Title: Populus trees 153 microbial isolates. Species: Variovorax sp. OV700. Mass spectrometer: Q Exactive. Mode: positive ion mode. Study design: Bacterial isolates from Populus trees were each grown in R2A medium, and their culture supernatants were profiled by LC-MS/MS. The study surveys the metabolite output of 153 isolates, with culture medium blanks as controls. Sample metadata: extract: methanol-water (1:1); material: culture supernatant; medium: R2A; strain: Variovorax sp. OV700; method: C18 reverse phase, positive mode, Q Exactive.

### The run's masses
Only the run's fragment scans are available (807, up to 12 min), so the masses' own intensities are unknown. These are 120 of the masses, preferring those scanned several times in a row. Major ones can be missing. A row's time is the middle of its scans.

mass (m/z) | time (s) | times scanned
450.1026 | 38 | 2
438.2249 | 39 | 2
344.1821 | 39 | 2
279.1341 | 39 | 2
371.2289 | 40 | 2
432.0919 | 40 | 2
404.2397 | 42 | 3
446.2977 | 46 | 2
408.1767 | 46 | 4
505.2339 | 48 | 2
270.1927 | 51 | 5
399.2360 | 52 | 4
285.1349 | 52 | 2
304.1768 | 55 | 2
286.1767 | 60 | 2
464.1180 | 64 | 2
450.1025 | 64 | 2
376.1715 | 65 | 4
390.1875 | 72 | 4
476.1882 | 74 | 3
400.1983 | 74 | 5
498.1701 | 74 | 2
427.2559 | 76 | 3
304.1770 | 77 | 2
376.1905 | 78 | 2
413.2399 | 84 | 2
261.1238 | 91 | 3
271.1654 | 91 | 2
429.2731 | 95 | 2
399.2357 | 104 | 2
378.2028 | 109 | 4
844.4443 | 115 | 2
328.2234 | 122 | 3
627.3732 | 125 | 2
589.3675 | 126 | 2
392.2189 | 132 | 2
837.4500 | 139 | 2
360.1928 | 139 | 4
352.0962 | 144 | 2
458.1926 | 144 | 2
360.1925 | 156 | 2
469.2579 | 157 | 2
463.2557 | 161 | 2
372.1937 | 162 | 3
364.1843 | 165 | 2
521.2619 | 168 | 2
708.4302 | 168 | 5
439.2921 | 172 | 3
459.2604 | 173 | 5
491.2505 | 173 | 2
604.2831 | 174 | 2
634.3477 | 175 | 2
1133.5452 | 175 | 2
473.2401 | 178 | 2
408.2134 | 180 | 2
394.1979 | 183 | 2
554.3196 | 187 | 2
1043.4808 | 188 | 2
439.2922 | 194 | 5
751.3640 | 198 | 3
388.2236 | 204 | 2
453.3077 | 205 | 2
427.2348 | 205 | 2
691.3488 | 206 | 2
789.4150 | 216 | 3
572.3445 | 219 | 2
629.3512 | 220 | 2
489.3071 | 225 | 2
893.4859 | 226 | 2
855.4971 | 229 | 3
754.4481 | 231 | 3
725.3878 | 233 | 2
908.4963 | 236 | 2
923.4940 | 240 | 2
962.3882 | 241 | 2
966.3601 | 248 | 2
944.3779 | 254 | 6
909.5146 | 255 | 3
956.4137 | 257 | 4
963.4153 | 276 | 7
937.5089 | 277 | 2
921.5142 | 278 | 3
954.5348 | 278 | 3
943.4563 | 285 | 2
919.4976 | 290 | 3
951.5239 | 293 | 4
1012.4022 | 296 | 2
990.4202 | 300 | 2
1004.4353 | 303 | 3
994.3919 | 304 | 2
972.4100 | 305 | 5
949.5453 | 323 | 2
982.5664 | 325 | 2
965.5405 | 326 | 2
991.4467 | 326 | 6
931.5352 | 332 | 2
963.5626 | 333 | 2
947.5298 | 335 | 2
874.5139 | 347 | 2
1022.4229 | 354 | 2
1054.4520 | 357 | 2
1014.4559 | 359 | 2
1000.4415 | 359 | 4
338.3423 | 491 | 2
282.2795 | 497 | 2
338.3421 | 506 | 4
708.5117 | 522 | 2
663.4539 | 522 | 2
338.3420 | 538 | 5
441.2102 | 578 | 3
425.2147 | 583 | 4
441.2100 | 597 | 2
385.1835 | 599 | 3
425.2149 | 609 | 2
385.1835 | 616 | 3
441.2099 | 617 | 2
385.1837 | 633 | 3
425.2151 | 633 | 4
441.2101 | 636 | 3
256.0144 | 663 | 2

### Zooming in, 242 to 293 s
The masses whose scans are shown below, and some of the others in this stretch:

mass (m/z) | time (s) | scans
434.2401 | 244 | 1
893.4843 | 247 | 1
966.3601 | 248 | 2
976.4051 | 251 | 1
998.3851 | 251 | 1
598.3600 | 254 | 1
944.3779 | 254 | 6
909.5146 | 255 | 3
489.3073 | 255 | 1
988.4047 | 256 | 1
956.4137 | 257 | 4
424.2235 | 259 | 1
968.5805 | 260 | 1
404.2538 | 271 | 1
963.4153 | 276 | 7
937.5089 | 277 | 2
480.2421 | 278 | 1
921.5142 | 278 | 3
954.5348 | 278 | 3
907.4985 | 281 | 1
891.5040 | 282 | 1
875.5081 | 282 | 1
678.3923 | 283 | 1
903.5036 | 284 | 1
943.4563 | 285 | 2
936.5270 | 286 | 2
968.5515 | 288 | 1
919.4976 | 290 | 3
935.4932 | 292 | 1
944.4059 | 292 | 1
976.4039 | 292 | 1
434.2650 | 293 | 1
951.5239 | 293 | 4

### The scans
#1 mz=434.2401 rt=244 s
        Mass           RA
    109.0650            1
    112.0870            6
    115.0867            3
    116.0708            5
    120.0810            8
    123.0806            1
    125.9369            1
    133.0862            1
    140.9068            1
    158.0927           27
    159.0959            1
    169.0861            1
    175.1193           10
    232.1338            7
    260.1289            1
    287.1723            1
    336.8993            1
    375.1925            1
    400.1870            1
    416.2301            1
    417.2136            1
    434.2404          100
Likely formula C21H31N5O5 ([M+H]+, ion C21H32N5O5+). Class: Carboxylic acids and derivatives.
Assigned peaks: 112.0870 C5H10N3+ | 115.0867 C5H11N2O+ | 116.0708 C5H10NO2+ | 123.0806 C8H11O+ | 158.0927 C6H12N3O2+ | 175.1193 C6H15N4O2+ | 232.1338 C14H18NO2+ | 287.1723 C12H23N4O4+ (C9H9NO lost) | 416.2301 C21H30N5O4+ (H2O lost) | 417.2136 C21H29N4O5+ (NH3 lost) | 434.2404 C21H32N5O5+ (precursor)

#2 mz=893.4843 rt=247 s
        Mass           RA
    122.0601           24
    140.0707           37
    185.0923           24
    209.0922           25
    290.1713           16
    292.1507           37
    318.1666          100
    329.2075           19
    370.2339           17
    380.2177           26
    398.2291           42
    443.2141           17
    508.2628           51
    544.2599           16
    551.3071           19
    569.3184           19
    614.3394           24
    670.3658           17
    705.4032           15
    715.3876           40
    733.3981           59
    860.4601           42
Low-mass fragments fit 140.0707 C7H10NO2+, 122.0601 C7H8NO+. No formula scored well. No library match.

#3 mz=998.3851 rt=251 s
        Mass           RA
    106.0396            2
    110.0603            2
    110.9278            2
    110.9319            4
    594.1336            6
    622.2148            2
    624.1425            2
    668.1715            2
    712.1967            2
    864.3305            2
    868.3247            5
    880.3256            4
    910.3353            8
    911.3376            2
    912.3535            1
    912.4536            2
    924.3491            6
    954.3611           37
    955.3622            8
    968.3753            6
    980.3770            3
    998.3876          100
Precursor loses CH2O to 968.3753. Low-mass fragments fit 110.0603 C6H8NO+. No formula scored well. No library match.

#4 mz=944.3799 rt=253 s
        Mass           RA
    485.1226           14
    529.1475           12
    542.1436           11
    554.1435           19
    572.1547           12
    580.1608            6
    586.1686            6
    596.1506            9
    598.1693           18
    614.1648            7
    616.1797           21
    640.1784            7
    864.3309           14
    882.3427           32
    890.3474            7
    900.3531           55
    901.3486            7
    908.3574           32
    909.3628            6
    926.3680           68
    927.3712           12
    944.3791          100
Precursor loses H2O to 926.3680, 2 H2O to 908.3574. No formula scored well. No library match.

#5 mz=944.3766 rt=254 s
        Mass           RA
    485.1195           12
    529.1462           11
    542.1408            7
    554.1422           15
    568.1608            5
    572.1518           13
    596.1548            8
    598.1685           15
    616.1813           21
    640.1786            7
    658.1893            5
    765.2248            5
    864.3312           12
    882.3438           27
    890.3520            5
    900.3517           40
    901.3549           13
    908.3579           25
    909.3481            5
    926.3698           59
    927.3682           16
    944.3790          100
Precursor loses 2 H2O to 908.3579. No formula scored well. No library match.

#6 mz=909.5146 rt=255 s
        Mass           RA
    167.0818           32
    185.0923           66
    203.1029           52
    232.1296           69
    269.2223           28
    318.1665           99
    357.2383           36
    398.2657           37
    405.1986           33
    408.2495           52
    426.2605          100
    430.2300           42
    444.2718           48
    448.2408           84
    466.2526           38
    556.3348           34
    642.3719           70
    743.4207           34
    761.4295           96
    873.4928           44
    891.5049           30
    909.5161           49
Precursor loses H2O to 891.5049, 2 H2O to 873.4928. Low-mass fragments fit 167.0818 C8H11N2O2+. No formula scored well. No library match.

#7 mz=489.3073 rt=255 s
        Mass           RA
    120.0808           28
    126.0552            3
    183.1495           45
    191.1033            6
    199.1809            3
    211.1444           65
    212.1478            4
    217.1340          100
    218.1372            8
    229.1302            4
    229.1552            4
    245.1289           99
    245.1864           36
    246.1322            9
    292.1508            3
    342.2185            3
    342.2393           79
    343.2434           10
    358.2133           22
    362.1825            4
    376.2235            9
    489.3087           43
Likely formula C26H40N4O5 ([M+H]+, ion C26H41N4O5+). Class: Polypeptides.
Assigned peaks: 183.1495 C10H19N2O+ | 191.1033 C7H15N2O4+ | 211.1444 C11H19N2O2+ | 217.1340 C13H17N2O+ | 229.1552 C11H21N2O3+ | 245.1289 C14H17N2O2+ | 245.1864 C12H25N2O3+ | 342.2393 C17H32N3O4+ (C9H9NO lost) | 358.2133 C20H28N3O3+ (C6H13NO2 lost) | 376.2235 C20H30N3O4+ (C6H11NO lost) | 489.3087 C26H41N4O5+ (precursor)

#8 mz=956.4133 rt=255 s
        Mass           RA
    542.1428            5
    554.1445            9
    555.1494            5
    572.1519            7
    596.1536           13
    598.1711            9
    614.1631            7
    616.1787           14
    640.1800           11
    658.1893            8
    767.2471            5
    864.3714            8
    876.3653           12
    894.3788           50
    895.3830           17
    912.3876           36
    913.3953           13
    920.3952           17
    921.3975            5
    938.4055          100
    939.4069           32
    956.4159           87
Precursor loses H2O to 938.4055, 2 H2O to 920.3952. No formula scored well. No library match.

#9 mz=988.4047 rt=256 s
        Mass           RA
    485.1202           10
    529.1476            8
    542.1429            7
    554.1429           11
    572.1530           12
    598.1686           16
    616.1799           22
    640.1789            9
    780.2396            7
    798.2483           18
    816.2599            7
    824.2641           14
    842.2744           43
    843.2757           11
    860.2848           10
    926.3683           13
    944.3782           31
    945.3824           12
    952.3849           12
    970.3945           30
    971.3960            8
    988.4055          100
Precursor loses H2O to 970.3945, 2 H2O to 952.3849. No formula scored well. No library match.

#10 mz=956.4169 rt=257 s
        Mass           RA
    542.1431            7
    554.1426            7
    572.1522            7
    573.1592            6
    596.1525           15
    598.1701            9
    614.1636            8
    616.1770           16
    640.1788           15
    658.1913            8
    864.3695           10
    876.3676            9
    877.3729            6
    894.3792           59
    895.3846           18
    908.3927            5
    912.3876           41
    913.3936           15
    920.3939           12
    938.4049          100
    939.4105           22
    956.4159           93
Precursor loses H2O to 938.4049, 2 H2O to 920.3939. No formula scored well. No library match.

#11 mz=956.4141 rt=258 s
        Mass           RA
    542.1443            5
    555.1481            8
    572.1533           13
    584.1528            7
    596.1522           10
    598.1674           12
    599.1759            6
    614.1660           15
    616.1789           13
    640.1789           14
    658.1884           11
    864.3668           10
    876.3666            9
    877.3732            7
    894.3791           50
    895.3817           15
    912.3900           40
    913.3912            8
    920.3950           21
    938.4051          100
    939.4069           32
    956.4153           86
Precursor loses H2O to 938.4051, 2 H2O to 920.3950. No formula scored well. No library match.

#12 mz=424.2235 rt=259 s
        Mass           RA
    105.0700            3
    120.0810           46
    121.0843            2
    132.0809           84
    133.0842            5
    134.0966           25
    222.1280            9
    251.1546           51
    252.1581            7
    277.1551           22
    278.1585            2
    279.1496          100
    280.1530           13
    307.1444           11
Likely formula C24H29N3O4 ([M+H]+, ion C24H30N3O4+). Class: Carboxylic acids and derivatives.
Assigned peaks: 132.0809 C9H10N+ | 134.0966 C9H12N+ | 222.1280 C16H16N+ | 251.1546 C17H19N2+ (C7H11NO4 lost) | 277.1551 C15H21N2O3+ (C9H9NO lost) | 279.1496 C18H19N2O+ (C6H11NO3 lost) | 307.1444 C19H19N2O2+ (C5H11NO2 lost)

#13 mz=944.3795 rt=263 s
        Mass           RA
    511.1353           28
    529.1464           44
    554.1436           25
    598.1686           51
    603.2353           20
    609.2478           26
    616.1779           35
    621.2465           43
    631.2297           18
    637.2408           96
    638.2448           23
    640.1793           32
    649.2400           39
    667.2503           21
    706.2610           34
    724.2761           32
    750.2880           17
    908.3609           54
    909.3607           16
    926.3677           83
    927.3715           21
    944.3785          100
Precursor loses H2O to 926.3677, 2 H2O to 908.3609. No formula scored well. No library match.

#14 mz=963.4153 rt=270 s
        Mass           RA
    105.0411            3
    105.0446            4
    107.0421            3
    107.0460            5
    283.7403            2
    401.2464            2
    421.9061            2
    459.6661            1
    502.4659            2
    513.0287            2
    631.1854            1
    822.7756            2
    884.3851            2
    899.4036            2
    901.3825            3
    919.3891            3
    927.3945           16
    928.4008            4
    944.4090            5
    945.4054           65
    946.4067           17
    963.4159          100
Precursor loses H2O to 945.4054, 2 H2O to 927.3945. Low-mass fragments fit 105.0446 C6H5N2+. No formula scored well. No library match.

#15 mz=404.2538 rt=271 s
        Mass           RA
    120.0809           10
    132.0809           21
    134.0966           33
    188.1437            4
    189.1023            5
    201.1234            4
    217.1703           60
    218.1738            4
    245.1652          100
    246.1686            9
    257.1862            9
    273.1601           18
Likely formula C22H33N3O4 ([M+H]+, ion C22H34N3O4+). Class: Carboxylic acids and derivatives.
Assigned peaks: 132.0809 C9H10N+ | 134.0966 C9H12N+ | 188.1437 C13H18N+ | 189.1023 C11H13N2O+ | 217.1703 C14H21N2+ (C8H13NO4 lost) | 245.1652 C15H21N2O+ (C7H13NO3 lost) | 257.1862 C13H25N2O3+ (C9H9NO lost) | 273.1601 C16H21N2O2+ (C6H13NO2 lost)

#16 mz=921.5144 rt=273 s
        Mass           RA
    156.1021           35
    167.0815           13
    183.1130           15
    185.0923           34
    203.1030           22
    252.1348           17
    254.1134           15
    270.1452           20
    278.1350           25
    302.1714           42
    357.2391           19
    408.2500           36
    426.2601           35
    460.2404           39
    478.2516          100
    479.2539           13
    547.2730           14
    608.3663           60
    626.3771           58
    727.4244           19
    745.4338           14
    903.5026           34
Precursor loses H2O to 903.5026. Low-mass fragments fit 167.0815 C8H11N2O2+, 156.1021 C8H14NO2+. No formula scored well. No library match.

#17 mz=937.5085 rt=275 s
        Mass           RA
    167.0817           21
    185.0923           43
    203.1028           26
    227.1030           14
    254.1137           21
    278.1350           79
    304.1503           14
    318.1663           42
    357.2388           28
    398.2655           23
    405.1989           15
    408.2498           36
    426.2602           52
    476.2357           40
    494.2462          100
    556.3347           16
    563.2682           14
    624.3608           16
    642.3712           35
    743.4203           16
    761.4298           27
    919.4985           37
Likely formula C40H72N8O17 ([M+H]+, ion C40H73N8O17+).
Assigned peaks: 167.0817 C8H11N2O2+ | 185.0923 C8H13N2O3+ | 203.1028 C8H15N2O4+ | 227.1030 C10H15N2O4+ | 254.1137 C11H16N3O4+ | 278.1350 C10H20N3O6+ | 304.1503 C12H22N3O6+ | 318.1663 C13H24N3O6+ | 919.4985 C40H71N8O16+ (H2O lost)

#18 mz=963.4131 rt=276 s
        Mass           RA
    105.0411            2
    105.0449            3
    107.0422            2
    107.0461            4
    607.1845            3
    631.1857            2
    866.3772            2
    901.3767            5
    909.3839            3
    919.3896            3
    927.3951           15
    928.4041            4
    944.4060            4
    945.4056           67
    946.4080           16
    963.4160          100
Precursor loses H2O to 945.4056, 2 H2O to 927.3951. No formula scored well. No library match.

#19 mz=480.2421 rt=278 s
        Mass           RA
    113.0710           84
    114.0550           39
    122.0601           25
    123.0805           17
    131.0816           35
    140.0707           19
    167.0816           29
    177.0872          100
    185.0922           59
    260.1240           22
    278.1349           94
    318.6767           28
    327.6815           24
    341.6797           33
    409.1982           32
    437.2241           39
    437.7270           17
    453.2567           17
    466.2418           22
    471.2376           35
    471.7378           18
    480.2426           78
Low-mass fragments fit 167.0816 C8H11N2O2+, 140.0707 C7H10NO2+, 131.0816 C5H11N2O2+, 123.0805 C8H11O+, 122.0601 C7H8NO+, 114.0550 C5H8NO2+, 113.0710 C5H9N2O+. No formula scored well. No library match.

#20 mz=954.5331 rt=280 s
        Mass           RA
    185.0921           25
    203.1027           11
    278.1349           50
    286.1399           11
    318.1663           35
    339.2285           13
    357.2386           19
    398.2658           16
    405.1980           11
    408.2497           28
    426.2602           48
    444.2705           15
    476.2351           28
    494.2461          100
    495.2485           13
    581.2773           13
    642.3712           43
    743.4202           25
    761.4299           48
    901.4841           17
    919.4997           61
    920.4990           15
Appears at about the same time as scan 17, and together they fit one molecule, C40H72N8O17, as [M+H]+ there and [M+NH4]+ here. So this ion is probably C40H76N9O17+.
Assigned peaks: 185.0921 C8H13N2O3+ | 203.1027 C8H15N2O4+ | 278.1349 C10H20N3O6+ | 286.1399 C12H20N3O5+ | 318.1663 C13H24N3O6+ | 357.2386 C18H33N2O5+ | 919.4997 C40H71N8O16+ (H2O + NH3 lost)

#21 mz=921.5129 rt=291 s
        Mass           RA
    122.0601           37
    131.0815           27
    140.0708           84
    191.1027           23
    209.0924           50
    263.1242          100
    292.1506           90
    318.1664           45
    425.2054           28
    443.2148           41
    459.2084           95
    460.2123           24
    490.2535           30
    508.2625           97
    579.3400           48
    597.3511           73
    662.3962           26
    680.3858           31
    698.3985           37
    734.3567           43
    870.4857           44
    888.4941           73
Low-mass fragments fit 140.0708 C7H10NO2+, 131.0815 C5H11N2O2+, 122.0601 C7H8NO+. No formula scored well. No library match.

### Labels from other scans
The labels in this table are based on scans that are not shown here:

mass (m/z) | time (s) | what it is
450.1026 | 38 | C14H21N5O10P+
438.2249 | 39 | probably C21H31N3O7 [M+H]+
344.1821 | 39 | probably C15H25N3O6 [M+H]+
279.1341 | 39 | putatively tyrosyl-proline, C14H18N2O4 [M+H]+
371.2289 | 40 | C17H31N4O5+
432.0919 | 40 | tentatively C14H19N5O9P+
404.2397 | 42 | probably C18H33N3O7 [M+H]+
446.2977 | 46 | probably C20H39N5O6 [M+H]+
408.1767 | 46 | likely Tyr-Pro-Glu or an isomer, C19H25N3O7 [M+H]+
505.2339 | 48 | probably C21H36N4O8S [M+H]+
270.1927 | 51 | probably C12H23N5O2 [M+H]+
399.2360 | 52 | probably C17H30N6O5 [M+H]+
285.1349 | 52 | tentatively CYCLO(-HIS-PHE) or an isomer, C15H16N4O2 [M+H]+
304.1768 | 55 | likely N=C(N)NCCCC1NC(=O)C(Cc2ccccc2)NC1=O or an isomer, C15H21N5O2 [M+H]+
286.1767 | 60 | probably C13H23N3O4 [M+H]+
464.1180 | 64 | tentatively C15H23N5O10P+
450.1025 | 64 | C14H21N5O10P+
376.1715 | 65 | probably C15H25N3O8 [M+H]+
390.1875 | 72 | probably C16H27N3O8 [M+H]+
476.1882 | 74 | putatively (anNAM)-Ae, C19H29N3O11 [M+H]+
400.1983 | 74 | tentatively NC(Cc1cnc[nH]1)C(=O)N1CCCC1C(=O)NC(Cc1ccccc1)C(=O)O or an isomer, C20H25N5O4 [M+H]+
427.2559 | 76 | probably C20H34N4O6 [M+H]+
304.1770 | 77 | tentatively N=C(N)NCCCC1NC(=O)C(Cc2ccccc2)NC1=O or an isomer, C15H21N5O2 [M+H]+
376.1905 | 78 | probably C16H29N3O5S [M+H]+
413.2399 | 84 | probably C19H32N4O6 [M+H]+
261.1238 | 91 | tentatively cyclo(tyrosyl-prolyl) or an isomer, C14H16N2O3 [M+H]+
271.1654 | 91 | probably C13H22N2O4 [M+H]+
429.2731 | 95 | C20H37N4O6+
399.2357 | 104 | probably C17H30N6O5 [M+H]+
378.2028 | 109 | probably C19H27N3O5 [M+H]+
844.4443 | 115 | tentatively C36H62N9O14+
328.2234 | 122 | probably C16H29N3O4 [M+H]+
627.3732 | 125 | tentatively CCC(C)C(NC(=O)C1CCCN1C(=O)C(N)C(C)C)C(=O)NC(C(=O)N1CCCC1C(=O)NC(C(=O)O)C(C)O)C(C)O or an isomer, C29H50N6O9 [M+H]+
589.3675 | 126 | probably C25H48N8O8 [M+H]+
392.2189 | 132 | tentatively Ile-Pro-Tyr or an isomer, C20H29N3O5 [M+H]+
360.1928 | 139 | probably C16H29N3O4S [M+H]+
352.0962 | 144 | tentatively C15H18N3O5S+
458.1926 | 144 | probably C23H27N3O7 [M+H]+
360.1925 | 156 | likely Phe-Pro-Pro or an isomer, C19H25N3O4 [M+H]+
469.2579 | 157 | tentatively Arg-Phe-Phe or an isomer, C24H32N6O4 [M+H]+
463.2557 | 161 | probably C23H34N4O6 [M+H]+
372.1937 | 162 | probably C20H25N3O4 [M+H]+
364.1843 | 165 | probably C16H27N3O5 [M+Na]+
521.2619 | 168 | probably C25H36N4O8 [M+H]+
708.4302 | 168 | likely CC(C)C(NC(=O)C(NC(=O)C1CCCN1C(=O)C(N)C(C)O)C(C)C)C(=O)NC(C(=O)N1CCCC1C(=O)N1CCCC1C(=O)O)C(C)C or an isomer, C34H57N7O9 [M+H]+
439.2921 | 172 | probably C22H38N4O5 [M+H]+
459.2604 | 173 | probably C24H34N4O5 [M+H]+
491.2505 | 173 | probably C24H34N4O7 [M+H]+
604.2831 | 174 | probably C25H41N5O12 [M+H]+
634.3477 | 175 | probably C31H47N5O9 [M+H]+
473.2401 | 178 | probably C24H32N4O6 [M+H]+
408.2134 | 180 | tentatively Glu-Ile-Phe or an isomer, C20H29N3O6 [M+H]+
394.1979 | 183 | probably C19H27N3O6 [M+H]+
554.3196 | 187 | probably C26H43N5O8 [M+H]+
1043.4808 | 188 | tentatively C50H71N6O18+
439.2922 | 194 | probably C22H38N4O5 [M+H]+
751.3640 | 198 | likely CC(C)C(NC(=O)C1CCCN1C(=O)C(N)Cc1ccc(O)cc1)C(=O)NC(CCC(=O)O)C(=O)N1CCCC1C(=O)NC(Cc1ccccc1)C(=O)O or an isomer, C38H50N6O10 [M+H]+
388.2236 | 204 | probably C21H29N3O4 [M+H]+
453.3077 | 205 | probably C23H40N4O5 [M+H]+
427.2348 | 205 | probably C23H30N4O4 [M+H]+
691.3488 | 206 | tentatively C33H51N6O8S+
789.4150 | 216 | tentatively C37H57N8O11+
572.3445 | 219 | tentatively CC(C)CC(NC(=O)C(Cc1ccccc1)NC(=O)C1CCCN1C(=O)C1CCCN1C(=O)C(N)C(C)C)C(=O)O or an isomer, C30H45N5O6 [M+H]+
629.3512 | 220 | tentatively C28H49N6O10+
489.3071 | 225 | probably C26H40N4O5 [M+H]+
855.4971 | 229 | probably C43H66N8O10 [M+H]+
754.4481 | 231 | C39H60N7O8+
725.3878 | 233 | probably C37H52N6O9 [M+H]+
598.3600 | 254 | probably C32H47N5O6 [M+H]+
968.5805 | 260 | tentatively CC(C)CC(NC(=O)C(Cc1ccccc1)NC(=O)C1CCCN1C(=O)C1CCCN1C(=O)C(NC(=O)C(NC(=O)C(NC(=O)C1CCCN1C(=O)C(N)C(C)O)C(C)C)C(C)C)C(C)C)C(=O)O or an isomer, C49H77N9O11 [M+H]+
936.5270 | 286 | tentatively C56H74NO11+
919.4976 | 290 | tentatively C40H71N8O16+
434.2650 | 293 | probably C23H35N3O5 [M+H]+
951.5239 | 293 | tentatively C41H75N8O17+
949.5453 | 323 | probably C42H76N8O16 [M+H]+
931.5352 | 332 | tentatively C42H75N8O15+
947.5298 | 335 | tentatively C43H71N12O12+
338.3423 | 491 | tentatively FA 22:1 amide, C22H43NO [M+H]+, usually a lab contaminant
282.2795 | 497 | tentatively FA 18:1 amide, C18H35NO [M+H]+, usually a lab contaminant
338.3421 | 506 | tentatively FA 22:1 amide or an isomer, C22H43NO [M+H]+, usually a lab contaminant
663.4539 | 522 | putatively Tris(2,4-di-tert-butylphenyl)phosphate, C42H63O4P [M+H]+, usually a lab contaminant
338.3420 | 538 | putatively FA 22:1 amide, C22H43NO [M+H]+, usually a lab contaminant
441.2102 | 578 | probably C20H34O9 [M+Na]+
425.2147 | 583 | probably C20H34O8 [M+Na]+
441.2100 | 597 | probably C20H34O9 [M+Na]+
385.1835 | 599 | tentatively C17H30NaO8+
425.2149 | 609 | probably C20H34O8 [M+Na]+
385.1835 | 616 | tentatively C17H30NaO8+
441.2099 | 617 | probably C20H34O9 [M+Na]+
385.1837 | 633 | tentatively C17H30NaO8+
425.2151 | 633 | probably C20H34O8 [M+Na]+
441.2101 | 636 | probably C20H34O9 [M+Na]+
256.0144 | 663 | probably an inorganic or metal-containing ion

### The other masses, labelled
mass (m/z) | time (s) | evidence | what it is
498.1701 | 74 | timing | probably [M+Na]+ of the molecule that gives 476.1882 (putatively (anNAM)-Ae)
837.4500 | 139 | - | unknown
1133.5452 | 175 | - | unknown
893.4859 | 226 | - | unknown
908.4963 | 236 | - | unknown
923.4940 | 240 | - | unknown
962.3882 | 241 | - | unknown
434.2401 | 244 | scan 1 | probably C21H31N5O5 [M+H]+
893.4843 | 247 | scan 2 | unknown
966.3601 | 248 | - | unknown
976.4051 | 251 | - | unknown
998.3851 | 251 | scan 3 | unknown
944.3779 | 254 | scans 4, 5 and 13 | unknown
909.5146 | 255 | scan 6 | unknown
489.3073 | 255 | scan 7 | probably C26H40N4O5 [M+H]+
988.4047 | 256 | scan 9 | unknown
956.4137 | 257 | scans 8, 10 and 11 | unknown
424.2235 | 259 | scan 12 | probably C24H29N3O4 [M+H]+
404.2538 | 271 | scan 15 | probably C22H33N3O4 [M+H]+
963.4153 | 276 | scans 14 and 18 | unknown
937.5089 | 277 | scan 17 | probably C40H72N8O17 [M+H]+
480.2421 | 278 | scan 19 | unknown
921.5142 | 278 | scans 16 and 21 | unknown
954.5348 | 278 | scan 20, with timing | probably [M+NH4]+ of the molecule that gives 937.5089 (C40H72N8O17)
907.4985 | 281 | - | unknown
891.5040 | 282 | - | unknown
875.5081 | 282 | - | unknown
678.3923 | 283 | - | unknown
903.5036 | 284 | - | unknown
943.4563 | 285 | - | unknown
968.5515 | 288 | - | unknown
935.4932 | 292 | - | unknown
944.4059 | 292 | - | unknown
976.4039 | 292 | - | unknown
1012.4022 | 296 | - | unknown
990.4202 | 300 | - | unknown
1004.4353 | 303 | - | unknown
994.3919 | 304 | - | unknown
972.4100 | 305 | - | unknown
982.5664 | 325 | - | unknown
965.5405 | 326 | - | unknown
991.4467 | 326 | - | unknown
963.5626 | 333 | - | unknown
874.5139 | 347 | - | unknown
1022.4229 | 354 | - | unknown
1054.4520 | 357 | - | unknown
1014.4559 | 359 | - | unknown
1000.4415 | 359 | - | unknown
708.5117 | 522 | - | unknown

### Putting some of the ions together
- At 74 s, 2 masses probably come from one molecule, putatively (anNAM)-Ae (C19H29N3O11): 476.1882 [M+H]+ and 498.1701 [M+Na]+.
- At 277 s, 2 masses probably come from one molecule, C40H72N8O17: 937.5089 [M+H]+ and 954.5348 [M+NH4]+.